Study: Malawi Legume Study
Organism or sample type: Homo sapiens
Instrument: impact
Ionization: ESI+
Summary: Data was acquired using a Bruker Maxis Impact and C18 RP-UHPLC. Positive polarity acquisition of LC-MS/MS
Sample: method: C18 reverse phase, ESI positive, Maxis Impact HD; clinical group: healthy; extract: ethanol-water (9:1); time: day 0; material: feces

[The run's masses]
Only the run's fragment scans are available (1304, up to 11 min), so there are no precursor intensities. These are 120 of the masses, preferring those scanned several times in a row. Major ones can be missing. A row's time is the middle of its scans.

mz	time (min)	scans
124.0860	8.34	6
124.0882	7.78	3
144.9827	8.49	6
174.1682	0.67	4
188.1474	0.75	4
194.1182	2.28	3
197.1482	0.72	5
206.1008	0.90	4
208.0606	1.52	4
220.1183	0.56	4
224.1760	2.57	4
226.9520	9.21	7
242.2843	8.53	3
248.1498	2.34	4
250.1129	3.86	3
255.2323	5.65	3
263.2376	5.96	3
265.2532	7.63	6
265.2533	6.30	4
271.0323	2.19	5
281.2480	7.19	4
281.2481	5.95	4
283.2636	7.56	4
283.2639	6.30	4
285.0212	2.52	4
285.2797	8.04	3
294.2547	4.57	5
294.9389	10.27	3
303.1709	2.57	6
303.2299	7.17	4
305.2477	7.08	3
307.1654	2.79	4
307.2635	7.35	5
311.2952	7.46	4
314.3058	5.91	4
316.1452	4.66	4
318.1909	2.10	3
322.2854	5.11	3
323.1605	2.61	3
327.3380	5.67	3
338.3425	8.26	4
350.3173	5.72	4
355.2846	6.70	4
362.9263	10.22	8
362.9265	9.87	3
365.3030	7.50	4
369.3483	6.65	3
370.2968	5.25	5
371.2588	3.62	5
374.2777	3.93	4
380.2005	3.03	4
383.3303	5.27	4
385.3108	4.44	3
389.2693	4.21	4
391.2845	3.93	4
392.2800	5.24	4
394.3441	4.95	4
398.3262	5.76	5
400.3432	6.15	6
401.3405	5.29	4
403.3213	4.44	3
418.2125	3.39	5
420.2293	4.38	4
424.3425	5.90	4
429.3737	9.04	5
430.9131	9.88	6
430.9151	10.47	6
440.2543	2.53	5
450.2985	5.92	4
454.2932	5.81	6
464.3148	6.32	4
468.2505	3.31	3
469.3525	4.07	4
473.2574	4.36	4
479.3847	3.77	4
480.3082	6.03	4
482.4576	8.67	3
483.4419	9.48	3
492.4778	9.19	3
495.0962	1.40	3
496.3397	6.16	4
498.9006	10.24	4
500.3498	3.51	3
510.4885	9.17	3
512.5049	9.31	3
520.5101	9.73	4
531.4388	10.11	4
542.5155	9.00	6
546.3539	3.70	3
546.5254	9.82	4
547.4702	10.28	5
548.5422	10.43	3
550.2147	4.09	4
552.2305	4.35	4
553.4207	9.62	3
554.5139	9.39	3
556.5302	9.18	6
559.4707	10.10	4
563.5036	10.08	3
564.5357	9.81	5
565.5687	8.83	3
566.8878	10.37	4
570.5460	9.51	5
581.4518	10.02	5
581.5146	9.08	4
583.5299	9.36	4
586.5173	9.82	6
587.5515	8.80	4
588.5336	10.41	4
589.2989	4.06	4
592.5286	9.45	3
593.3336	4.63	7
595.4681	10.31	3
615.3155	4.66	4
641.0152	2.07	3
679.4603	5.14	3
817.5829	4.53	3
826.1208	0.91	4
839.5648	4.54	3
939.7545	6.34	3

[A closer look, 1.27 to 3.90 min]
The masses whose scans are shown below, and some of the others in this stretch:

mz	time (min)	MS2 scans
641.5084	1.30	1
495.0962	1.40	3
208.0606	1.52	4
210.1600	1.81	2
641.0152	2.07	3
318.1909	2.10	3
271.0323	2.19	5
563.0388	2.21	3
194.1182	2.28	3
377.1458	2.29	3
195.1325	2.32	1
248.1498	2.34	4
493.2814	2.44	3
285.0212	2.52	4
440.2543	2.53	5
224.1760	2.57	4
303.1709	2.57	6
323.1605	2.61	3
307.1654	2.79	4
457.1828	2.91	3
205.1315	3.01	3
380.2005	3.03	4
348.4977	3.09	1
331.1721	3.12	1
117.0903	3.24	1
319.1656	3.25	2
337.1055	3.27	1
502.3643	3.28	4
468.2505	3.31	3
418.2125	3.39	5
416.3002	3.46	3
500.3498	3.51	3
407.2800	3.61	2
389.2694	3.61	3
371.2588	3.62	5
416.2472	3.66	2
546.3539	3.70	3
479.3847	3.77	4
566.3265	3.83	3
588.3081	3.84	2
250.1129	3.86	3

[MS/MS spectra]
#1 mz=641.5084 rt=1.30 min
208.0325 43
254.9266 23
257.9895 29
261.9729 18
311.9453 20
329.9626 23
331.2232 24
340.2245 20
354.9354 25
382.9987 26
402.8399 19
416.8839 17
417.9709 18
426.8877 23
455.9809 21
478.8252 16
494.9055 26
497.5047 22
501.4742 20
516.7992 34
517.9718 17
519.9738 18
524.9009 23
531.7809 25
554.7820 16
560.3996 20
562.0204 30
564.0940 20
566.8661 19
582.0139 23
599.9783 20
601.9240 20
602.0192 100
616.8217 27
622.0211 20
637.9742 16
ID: Reads as inorganic or metal-containing ion.

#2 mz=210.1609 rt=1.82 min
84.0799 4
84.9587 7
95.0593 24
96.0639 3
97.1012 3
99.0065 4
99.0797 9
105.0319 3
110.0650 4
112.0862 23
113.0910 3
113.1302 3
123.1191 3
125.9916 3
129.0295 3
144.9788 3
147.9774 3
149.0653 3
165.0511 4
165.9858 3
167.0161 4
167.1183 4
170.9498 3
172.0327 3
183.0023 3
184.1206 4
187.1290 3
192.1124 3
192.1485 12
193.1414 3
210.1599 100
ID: Ion C11H20N3O+, likely [M+H]+ of C11H19N3O; structure open.

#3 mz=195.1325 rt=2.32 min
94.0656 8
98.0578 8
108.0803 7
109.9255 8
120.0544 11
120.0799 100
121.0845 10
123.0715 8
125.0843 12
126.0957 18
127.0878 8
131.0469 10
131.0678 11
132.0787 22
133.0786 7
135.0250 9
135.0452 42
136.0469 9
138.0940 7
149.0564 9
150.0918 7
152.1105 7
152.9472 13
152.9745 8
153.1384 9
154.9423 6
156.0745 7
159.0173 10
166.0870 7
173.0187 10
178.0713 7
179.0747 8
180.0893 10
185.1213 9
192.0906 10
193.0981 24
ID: No confident match or formula.

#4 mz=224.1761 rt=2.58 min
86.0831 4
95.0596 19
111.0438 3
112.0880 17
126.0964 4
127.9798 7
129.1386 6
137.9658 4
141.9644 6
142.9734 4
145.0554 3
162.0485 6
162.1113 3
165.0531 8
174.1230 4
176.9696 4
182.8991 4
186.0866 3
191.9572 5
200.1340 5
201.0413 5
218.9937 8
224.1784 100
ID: Low-mass fragments fit 129.1386 C7H17N2+, 95.0596 C5H7N2+.

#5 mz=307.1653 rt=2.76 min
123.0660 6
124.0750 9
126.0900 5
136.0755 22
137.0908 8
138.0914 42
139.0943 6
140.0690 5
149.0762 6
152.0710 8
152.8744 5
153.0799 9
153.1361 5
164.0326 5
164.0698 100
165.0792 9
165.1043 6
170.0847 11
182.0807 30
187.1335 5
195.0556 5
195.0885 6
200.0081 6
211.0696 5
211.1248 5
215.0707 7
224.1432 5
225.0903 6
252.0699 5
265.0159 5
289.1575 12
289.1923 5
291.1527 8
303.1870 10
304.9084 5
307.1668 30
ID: Ion formula C16H23N2O4+; adduct and structure open.
Annotated peaks: 123.0660: C4H11O4+ | 124.0750: C7H10NO+ | 136.0755: C8H10NO+ | 138.0914: C8H12NO+ | 152.0710: C8H10NO2+ | 164.0698: C9H10NO2+ | 170.0847: C11H10N2+• | 182.0807: C9H12NO3+ | 187.1335: C10H19O3+ | 215.0707: C13H11O3+ | 225.0903: C15H13O2+

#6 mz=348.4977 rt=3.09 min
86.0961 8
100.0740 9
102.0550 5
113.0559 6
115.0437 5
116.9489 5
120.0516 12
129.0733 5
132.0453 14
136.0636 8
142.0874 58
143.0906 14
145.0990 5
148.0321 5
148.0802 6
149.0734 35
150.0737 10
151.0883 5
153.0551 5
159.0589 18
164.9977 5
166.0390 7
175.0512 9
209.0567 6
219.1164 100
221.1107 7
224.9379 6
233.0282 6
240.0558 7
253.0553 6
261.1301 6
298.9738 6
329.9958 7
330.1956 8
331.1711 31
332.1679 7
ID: Low-mass fragments fit 86.0961 C5H12N+.

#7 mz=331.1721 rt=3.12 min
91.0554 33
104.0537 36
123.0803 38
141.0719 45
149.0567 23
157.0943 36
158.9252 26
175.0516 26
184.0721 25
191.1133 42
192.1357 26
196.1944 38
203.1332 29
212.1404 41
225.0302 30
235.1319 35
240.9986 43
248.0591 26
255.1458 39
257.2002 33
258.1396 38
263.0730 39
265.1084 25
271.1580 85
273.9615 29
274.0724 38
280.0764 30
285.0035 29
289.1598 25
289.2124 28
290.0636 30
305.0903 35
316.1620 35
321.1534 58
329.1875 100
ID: Mass differences fit C2H2O to 289.1598. Low-mass fragments fit 123.0803 C8H11O+.

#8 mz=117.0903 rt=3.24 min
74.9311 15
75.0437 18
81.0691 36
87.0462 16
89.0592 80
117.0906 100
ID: Ion C6H13O2+, likely [M+H]+ of C6H12O2; structure open.
Possible structures for C6H12O2 [M+H]+ (probability): hexanoate, CCCCCC(=O)O: 0.37 | 4-Methylvaleric acid, CC(C)CCC(=O)O: 0.07 | 2-Methylvaleric Acid, CCCC(C)C(=O)O: 0.04 | 2,2-dimethylbutyric acid, CCC(C)(C)C(=O)O: 0.03 | 2-ethylbutyric acid, CCC(CC)C(=O)O: 0.03 | not listed: 0.46
Annotated peaks: 75.0437: C3H7O2+ | 81.0691: C6H9+ | 89.0592: C4H9O2+ | 117.0906: precursor

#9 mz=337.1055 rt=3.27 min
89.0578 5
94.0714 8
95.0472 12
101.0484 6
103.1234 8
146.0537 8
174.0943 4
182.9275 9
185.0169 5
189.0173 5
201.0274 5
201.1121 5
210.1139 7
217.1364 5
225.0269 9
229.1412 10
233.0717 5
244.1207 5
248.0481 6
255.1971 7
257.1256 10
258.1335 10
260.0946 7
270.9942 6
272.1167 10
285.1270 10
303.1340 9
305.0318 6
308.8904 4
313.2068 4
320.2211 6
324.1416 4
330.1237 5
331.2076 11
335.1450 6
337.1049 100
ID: Tentative composition C18H18NaO5+. This ion alone may not settle the call.

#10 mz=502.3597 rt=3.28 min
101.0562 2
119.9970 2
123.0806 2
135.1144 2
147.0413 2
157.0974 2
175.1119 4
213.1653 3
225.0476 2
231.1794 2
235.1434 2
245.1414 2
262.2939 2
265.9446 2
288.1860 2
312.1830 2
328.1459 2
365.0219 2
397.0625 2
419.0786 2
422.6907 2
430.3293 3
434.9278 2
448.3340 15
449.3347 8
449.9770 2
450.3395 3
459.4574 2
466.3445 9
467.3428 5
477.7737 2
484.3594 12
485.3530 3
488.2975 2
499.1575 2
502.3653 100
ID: Low-mass fragments fit 157.0974 C7H13N2O2+, 123.0806 C8H11O+.

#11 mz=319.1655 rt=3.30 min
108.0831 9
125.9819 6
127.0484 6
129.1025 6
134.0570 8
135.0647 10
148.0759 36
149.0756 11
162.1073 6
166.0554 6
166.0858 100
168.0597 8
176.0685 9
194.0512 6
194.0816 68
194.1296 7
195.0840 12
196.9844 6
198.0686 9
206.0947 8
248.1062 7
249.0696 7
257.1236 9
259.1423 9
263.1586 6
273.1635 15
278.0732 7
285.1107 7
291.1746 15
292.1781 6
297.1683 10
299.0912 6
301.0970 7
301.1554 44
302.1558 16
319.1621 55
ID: Ranked ion formulas (unconfirmed): C17H23N2O4+, score 0.91. If right, neutral C17H22N2O4, [M+H]+. Under C17H23N2O4+: peaks explained: 301.1554 C17H21N2O3+, 248.1062 C17H14NO+, 194.0816 C10H12NO3+, 166.0858 C9H12NO2+, 148.0759 C9H10NO+, 135.0647 C5H11O4+, 129.1025 C6H13N2O+, 125.9819 C4NO4+. Mass differences fit H2O to 301.1554.

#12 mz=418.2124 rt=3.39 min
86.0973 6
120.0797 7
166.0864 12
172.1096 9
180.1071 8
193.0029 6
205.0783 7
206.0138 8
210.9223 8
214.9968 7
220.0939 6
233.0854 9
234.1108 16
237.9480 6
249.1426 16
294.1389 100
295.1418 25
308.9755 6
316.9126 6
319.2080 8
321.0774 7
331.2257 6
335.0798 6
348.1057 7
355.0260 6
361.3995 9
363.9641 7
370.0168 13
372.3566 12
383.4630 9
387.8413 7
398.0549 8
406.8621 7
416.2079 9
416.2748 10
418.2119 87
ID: Tentative composition C25H28N3O3+.
Annotated peaks: 86.0973: C5H12N+ | 166.0864: C9H12NO2+ | 294.1389: C23H18+•

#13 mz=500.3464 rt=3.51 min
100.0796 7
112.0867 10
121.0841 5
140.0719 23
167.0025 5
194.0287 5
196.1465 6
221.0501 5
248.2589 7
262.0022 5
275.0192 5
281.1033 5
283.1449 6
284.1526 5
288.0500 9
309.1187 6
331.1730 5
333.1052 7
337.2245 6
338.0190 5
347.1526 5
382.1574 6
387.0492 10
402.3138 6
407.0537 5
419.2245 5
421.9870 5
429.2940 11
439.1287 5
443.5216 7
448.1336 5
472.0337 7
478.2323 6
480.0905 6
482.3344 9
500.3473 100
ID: Mass differences fit H2O to 482.3344. Low-mass fragments fit 112.0867 C5H10N3+.

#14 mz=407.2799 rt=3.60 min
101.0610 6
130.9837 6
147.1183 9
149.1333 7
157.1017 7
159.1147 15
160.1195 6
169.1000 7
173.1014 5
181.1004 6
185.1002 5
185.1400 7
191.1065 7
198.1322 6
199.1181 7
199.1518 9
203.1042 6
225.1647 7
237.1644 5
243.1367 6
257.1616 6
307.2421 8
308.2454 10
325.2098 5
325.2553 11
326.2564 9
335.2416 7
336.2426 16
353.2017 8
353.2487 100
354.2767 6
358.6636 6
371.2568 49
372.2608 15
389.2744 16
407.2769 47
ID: Ion C24H39O5+, likely [M+H]+ of C24H38O5; structure open.
Possible structures for C24H38O5 [M+H]+ (probability): 3-alpha-7-beta-12-keto, CC(CCC(=O)O)C1CCC2C3C(O)CC4CC(O)CCC4(C)C3CC(=O)C12C: 0.10 | 7-Ketodeoxycholic acid, CC(CCC(=O)O)C1CCC2C3C(=O)CC4CC(O)CCC4(C)C3CC(O)C12C: 0.09 | 3alpha,9alpha-Dihydroxy-11-oxo-5beta-cholan-24-oic Acid, CC(CCC(=O)O)C1CCC2C3CCC4CC(O)CCC4(C)C3(O)C(=O)CC12C: 0.06 | not listed: 0.75
Annotated peaks: 149.1333: C11H17+ | 157.1017: C12H13+ | 181.1004: C14H13+ | 191.1065: C12H15O2+ | 307.2421: C23H31+ | 353.2487: C24H33O2+ | 371.2568: C24H35O3+ | 407.2769: precursor

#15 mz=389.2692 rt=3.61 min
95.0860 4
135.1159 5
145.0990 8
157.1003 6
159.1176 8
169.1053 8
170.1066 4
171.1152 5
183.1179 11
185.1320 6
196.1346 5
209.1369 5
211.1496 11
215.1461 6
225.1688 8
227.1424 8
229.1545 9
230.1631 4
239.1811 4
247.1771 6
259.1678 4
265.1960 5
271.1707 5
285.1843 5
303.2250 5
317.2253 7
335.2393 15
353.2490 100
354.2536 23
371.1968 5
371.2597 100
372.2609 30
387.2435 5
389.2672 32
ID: Elutes with scan 14, and the two masses fit one molecule, C24H38O5, as [M+H]+ there and [M+H-H2O]+ here. That would make the ion C24H37O4+.

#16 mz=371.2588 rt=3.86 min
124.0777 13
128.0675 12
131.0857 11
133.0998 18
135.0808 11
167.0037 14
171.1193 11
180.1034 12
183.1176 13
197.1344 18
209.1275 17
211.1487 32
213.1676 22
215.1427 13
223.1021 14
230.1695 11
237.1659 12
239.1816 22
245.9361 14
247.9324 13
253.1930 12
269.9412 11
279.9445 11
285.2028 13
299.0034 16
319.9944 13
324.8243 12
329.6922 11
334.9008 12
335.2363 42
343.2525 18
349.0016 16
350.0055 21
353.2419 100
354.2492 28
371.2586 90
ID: This mass peaks at the same time as that of scan 14, and together they fit one molecule, C24H38O5, as [M+H]+ there and [M+H-2H2O]+ here. So this ion is probably C24H35O3+.

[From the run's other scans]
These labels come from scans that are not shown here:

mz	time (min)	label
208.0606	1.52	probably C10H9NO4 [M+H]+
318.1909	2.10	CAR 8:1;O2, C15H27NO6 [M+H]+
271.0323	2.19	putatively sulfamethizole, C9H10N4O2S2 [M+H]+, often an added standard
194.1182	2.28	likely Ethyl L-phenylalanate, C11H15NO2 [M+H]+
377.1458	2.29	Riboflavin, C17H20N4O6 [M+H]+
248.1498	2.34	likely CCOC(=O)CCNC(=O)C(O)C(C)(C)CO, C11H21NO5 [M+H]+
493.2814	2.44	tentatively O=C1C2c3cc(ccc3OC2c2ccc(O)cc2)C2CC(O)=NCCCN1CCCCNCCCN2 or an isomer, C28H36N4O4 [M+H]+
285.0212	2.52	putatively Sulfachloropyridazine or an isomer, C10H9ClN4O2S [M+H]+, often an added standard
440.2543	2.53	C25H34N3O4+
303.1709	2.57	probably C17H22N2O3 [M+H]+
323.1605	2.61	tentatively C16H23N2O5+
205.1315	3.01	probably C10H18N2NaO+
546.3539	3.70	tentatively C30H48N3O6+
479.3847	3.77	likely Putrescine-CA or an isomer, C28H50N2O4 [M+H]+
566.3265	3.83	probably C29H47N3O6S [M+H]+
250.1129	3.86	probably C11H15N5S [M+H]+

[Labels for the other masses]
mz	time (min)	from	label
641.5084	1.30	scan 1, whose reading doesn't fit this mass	unknown
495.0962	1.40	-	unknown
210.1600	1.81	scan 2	probably C11H19N3O [M+H]+
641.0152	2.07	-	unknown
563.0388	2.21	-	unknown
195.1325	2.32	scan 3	unknown
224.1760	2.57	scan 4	unknown
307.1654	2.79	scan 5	C16H23N2O4+
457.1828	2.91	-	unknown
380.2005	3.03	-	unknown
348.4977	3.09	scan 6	unknown
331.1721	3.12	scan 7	unknown
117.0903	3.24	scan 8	probably C6H12O2 [M+H]+
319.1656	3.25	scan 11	unknown
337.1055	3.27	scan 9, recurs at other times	tentatively C18H18NaO5+ (perhaps background, or a peak's tail)
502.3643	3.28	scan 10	unknown
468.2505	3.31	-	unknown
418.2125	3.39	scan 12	tentatively C25H28N3O3+
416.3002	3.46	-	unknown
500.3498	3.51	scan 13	unknown
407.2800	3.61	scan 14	probably C24H38O5 [M+H]+
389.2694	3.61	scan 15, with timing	probably [M+H-H2O]+ of the molecule that gives 407.2800 (C24H38O5)
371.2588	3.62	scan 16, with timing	probably [M+H-2H2O]+ of the molecule that gives 407.2800 (C24H38O5)
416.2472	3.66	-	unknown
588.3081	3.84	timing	probably [M+Na]+ of the molecule that gives 566.3265 (C29H47N3O6S)

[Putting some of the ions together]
- At 3.61 min, 3 masses probably come from one molecule, C24H38O5: 407.2800 [M+H]+, 389.2694 [M+H-H2O]+ and 371.2588 [M+H-2H2O]+.
- At 3.83 min, 2 masses probably come from one molecule, C29H47N3O6S: 566.3265 [M+H]+ and 588.3081 [M+Na]+.